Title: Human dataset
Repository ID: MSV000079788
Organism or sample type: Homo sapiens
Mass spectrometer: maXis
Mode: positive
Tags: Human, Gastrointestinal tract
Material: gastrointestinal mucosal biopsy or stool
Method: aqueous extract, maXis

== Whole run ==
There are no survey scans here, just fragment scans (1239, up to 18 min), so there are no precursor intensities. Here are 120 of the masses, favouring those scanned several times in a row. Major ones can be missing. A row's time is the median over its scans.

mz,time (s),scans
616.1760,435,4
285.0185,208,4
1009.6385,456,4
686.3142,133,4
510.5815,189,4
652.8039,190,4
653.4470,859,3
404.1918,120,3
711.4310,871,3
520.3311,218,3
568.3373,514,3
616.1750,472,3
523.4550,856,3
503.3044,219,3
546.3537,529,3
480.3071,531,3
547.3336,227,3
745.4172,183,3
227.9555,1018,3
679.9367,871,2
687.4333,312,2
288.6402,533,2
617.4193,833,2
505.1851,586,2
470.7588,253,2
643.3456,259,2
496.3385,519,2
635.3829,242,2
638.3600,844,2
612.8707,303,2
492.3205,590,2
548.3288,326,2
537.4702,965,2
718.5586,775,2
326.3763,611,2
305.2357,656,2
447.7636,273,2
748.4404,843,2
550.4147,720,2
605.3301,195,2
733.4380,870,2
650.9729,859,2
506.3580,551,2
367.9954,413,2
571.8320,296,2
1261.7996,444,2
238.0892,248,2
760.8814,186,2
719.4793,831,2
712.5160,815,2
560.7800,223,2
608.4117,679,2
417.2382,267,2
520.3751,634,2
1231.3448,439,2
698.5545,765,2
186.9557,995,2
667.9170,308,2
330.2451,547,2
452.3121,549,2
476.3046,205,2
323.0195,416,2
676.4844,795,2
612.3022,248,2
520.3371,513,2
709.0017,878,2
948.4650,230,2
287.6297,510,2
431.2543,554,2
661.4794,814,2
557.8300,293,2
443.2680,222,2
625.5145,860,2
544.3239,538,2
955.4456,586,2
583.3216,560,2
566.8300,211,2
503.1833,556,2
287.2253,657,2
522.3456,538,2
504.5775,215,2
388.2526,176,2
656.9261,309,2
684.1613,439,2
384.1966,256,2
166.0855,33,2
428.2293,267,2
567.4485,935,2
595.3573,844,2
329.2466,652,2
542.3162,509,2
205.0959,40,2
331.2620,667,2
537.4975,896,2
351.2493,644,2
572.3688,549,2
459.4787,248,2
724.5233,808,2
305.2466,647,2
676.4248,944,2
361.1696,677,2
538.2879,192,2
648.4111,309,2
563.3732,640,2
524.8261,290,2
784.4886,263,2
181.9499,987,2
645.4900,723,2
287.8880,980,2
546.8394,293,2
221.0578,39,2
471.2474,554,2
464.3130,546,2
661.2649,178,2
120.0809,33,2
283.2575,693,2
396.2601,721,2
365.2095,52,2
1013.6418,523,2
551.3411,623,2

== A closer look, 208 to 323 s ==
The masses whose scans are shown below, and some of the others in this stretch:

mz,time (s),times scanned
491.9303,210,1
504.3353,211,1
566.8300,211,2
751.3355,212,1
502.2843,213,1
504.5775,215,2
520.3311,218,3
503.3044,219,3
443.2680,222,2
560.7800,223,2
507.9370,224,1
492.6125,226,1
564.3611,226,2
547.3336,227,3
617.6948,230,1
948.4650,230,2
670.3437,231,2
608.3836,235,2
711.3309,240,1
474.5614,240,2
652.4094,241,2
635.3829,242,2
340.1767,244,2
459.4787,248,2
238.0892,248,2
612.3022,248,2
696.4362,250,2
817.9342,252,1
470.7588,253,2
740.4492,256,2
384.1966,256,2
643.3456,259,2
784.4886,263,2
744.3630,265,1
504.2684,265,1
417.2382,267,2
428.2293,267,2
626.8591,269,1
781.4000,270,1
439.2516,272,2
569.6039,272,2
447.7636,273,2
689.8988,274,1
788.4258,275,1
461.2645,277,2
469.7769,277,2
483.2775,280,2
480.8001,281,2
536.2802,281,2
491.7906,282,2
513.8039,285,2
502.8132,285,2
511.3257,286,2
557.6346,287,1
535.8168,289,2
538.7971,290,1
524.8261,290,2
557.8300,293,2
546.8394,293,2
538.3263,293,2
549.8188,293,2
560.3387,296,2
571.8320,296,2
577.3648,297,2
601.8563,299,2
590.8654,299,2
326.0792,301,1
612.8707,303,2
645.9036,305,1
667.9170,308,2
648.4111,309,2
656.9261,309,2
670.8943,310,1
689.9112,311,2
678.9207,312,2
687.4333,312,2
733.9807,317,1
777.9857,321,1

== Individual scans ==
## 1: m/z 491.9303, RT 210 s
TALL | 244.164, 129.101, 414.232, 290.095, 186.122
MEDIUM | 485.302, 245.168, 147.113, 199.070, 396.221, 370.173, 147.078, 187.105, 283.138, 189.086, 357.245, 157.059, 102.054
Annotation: By mass alone: 102.054 C4H8NO2+.

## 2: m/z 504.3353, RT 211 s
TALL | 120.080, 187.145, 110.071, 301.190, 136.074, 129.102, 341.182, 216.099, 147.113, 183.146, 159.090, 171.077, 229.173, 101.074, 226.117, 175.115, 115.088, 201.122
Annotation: Tentative composition C22H50NO11+. This spectrum alone may not be enough to confirm it. Some main peaks are unassigned, so the spectrum may be mixed.

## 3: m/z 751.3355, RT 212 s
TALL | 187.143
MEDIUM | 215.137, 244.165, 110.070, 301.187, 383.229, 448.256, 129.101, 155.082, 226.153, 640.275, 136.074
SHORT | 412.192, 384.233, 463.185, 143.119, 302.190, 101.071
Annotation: By mass alone: 101.071 C4H9N2O+.

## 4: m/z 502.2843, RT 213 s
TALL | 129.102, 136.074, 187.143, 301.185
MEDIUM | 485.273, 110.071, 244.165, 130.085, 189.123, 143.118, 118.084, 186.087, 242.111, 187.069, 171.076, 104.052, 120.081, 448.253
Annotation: Tentative composition C22H40N5O8+. A better scan would help confirm this.
Annotated peaks:
448.253: C22H34N5O5+
301.185: C13H25N4O4+
244.165: C11H22N3O3+
242.111: C10H16N3O4+
189.123: C8H17N2O3+
187.143: C9H19N2O2+
186.087: C7H12N3O3+
171.076: C7H11N2O3+
143.118: C7H15N2O+
136.074: C8H10NO+
130.085: C6H12NO2+
129.102: C6H13N2O+
120.081: C8H10N+
110.071: C5H8N3+

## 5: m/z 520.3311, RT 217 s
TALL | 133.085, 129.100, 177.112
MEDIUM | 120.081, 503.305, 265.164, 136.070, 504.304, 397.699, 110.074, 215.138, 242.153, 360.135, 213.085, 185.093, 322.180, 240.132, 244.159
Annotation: Tentative composition C22H50NO12+. Class: Organooxygen compounds.
Annotated peaks:
504.304: C21H46NO12+
503.305: C22H47O12+
265.164: C12H25O6+
242.153: C16H20NO+
177.112: C8H17O4+
133.085: C6H13O3+

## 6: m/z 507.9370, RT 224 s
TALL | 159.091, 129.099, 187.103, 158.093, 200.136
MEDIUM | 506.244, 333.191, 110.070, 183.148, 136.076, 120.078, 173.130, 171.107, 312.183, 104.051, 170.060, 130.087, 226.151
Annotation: By mass alone: 136.076 C8H10NO+. Possible markers: 136.076 (tyrosine immonium).

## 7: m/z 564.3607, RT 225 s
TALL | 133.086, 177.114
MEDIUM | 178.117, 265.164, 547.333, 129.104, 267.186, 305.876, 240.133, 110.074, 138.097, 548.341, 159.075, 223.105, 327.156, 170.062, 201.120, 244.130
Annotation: Tentative composition C24H54NO13+. Class: Organooxygen compounds.
Annotated peaks:
547.333: C24H51O13+
265.164: C12H25O6+
133.086: C6H13O3+

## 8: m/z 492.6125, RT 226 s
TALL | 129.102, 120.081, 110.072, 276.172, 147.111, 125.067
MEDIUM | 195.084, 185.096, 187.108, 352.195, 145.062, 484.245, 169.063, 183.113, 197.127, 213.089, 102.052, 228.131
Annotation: By mass alone: 147.111 C6H15N2O2+, 120.081 C8H10N+. Possible markers: 120.081 (phenylalanine immonium).

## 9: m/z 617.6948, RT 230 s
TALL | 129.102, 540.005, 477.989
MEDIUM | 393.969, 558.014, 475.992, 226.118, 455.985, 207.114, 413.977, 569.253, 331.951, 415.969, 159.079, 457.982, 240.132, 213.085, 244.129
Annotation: Unknown.

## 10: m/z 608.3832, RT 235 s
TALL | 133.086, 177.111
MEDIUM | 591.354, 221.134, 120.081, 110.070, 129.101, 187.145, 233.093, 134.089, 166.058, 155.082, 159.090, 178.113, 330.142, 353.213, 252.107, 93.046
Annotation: [M+NH4]+ of C26H54O14: HO-PEG13-OH, OCCOCCOCCOCCOCCOCCOCCOCCOCCOCCOCCOCCOCCO. Class: Organooxygen compounds.
Possible structures for C26H54O14 [M+NH4]+ (probability):
HO-PEG13-OH, OCCOCCOCCOCCOCCOCCOCCOCCOCCOCCOCCOCCOCCO, p=100%
other, p=0%
Annotated peaks:
591.354: C26H55O14+
252.107: C9H18NO7+
177.111: C8H17O4+ from *CCOCCOCCOCCO
133.086: C6H13O3+ from *CCOCCOCCO

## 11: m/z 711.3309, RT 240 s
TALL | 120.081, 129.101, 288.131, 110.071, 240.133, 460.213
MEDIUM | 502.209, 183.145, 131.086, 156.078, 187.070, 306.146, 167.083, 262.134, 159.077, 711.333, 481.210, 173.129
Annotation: By mass alone: 131.086 C10H11+, 120.081 C8H10N+. Possible markers: 120.081 (phenylalanine immonium).

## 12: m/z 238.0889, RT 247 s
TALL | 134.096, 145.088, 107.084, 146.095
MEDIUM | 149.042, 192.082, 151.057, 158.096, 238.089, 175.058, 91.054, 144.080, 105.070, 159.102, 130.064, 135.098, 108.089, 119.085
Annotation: C12H16NO2S+; most likely C12H15NO2S as [M+H]+. No structure assigned. Class: Carboxylic acids and derivatives.
Possible structures for C12H15NO2S [M+H]+ (probability):
2-(3,4-dimethylphenyl)-1,3-thiazolidine-4-carboxylic acid, Cc1ccc(C2NC(C(=O)O)CS2)cc1C, p=16%
2-(3,5-dimethylphenyl)-1,3-thiazolidine-4-carboxylic acid, Cc1cc(C)cc(C2NC(C(=O)O)CS2)c1, p=16%
other, p=68%
Annotated peaks:
238.089: precursor
192.082: C11H14NS+
175.058: C11H11S+
158.096: C11H12N+
151.057: C9H11S+
149.042: C9H9S+
146.095: C10H12N+
144.080: C10H10N+
134.096: C9H12N+
130.064: C9H8N+
119.085: C9H11+
107.084: C8H11+
105.070: C8H9+
91.054: C7H7+

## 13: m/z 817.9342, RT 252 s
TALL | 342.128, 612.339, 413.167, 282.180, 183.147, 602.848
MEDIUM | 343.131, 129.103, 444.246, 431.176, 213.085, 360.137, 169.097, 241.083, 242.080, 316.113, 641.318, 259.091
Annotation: By mass alone: 129.103 C6H13N2O+.

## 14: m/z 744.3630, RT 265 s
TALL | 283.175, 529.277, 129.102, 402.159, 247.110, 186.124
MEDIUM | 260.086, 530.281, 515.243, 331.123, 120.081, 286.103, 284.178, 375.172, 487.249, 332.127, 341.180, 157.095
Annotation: By mass alone: 120.081 C8H10N+. Possible markers: 120.081 (phenylalanine immonium).

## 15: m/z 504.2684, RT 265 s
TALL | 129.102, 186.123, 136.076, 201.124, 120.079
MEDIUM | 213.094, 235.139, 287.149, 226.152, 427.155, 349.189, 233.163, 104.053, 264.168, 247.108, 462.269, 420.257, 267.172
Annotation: No confident match or formula.

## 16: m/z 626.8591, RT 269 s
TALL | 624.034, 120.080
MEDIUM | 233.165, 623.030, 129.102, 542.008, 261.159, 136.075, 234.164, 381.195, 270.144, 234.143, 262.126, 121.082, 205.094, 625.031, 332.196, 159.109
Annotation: By mass alone: 120.080 C8H10N+. Possible markers: 120.080 (phenylalanine immonium).

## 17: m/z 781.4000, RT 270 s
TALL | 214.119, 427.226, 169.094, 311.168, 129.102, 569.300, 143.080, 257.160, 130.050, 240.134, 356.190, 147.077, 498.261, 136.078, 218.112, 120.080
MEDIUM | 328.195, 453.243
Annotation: By mass alone: 130.050 C5H8NO3+, 120.080 C8H10N+. Possible markers: 120.080 (phenylalanine immonium).

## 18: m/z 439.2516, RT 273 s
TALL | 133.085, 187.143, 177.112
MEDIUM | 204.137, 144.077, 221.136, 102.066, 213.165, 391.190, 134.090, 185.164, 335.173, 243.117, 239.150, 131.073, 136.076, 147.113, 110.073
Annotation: By mass alone: 136.076 C8H10NO+.

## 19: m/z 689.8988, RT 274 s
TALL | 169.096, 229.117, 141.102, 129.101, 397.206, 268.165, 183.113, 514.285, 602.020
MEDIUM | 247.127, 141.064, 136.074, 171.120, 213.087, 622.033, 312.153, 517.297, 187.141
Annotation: No confident match or formula.

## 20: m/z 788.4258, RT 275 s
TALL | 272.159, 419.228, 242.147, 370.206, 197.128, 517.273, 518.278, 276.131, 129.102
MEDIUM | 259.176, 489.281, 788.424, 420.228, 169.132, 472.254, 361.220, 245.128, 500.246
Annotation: Tentative composition C37H58N9O10+.
Annotated peaks:
788.424: precursor
259.176: C11H23N4O3+
245.128: C14H17N2O2+
197.128: C10H17N2O2+
169.132: C9H17N2O+
129.102: C6H13N2O+

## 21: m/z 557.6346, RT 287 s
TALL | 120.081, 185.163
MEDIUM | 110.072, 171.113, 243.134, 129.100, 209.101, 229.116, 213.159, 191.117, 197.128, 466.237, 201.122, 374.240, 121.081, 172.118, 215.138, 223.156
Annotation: By mass alone: 120.081 C8H10N+. Possible markers: 120.081 (phenylalanine immonium).

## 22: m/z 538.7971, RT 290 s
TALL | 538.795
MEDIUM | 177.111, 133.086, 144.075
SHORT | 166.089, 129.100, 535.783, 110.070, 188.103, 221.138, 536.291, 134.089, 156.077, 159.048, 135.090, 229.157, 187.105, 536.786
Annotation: By mass alone: 144.075 C5H10N3O2+.

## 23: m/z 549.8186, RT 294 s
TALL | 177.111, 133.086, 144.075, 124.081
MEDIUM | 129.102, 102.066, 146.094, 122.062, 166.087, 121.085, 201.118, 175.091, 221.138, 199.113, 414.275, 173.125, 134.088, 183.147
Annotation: By mass alone: 144.075 C5H10N3O2+, 121.085 C5H13O3+.

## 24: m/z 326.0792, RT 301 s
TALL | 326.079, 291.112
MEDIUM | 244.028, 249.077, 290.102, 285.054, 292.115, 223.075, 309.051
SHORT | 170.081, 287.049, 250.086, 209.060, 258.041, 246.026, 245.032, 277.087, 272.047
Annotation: Precursor loses NH3 to 309.051, HCl to 290.102.

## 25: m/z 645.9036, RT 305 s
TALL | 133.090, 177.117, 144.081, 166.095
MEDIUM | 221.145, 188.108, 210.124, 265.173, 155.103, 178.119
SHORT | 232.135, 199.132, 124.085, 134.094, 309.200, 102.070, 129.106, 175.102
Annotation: By mass alone: 144.081 C10H10N+.

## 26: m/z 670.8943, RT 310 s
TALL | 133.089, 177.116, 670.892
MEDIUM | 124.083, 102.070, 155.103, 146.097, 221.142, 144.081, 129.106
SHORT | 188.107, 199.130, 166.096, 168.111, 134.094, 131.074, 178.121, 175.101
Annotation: By mass alone: 146.097 C10H12N+, 144.081 C10H10N+.

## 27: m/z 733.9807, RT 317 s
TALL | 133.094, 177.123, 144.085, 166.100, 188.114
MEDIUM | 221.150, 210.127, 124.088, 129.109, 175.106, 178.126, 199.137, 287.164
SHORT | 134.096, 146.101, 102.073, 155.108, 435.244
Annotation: By mass alone: 155.108 C9H15O2+.

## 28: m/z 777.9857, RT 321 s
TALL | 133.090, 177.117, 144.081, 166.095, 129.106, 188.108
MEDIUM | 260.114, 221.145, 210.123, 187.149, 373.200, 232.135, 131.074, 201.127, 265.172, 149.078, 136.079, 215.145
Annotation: By mass alone: 144.081 C10H10N+.

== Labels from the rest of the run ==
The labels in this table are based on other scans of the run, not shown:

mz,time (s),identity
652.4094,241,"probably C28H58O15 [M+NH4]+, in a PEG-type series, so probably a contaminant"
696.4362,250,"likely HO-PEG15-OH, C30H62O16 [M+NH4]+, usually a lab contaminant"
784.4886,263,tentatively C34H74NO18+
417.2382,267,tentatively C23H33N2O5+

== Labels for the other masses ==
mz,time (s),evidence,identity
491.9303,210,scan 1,unlabelled
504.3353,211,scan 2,tentatively C22H50NO11+ (the spectrum may be mixed)
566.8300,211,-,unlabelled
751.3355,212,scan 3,unlabelled
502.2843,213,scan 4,tentatively C22H40N5O8+
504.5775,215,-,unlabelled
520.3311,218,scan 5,"tentatively C22H50NO12+, in a PEG-type series, so probably a contaminant"
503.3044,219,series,"probably a PEG-type polymer or detergent, one of a series 44.026 Da apart in neutral mass"
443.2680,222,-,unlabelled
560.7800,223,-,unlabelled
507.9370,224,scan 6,unlabelled
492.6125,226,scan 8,unlabelled
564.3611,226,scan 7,"tentatively C24H54NO13+, in a PEG-type series, so probably a contaminant"
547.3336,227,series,"probably a PEG-type polymer or detergent, one of a series 44.026 Da apart in neutral mass"
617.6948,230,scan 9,unlabelled
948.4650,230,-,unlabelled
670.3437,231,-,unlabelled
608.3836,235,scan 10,"HO-PEG13-OH, C26H54O14 [M+NH4]+, usually a lab contaminant"
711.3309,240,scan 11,unlabelled
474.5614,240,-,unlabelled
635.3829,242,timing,"probably [M+H]+ of the molecule that gives 652.4094 (C28H58O15), in a PEG-type series, so probably a contaminant"
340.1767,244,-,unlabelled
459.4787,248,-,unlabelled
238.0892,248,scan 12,probably C12H15NO2S [M+H]+
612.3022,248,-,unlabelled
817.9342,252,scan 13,unlabelled
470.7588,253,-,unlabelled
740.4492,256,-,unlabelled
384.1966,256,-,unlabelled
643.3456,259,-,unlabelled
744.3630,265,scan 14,unlabelled
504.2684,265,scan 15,unlabelled
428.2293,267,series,"probably a PEG-type polymer or detergent, one of a series 44.026 Da apart in neutral mass"
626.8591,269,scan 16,unlabelled
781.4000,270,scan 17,unlabelled
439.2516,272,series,"probably a PEG-type polymer or detergent, one of a series 44.026 Da apart in neutral mass"
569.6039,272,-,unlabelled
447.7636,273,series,"probably a PEG-type polymer or detergent, one of a series 44.026 Da apart in neutral mass"
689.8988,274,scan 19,unlabelled
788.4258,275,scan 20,tentatively C37H58N9O10+
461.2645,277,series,"probably a PEG-type polymer or detergent, one of a series 44.026 Da apart in neutral mass"
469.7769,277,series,"probably a PEG-type polymer or detergent, one of a series 44.026 Da apart in neutral mass"
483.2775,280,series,"probably a PEG-type polymer or detergent, one of a series 44.026 Da apart in neutral mass"
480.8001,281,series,"probably a PEG-type polymer or detergent, one of a series 44.026 Da apart in neutral mass"
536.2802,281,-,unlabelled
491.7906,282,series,"probably a PEG-type polymer or detergent, one of a series 44.026 Da apart in neutral mass"
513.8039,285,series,"probably a PEG-type polymer or detergent, one of a series 44.026 Da apart in neutral mass"
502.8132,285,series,"probably a PEG-type polymer or detergent, one of a series 44.026 Da apart in neutral mass"
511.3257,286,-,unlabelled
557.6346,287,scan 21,unlabelled
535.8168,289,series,"probably a PEG-type polymer or detergent, one of a series 44.026 Da apart in neutral mass"
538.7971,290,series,"probably a PEG-type polymer or detergent, one of a series 44.026 Da apart in neutral mass"
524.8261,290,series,"probably a PEG-type polymer or detergent, one of a series 44.026 Da apart in neutral mass"
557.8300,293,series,"probably a PEG-type polymer or detergent, one of a series 44.026 Da apart in neutral mass"
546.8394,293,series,"probably a PEG-type polymer or detergent, one of a series 44.026 Da apart in neutral mass"
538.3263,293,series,"probably a PEG-type polymer or detergent, one of a series 44.026 Da apart in neutral mass"
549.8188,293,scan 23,unlabelled
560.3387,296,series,"probably a PEG-type polymer or detergent, one of a series 44.026 Da apart in neutral mass"
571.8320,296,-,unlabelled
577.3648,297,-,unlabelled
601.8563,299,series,"probably a PEG-type polymer or detergent, one of a series 44.026 Da apart in neutral mass"
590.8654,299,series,"probably a PEG-type polymer or detergent, one of a series 44.026 Da apart in neutral mass"
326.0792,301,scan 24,unlabelled
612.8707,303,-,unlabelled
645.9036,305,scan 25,unlabelled
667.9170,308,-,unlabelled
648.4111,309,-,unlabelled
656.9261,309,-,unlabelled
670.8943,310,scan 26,unlabelled
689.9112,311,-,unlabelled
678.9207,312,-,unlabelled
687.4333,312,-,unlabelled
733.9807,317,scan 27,unlabelled
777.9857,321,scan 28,unlabelled

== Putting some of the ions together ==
- At 241 s, 2 masses probably come from one molecule, C28H58O15, in a PEG-type series, so probably a contaminant: 652.4094 [M+NH4]+ and 635.3829 [M+H]+.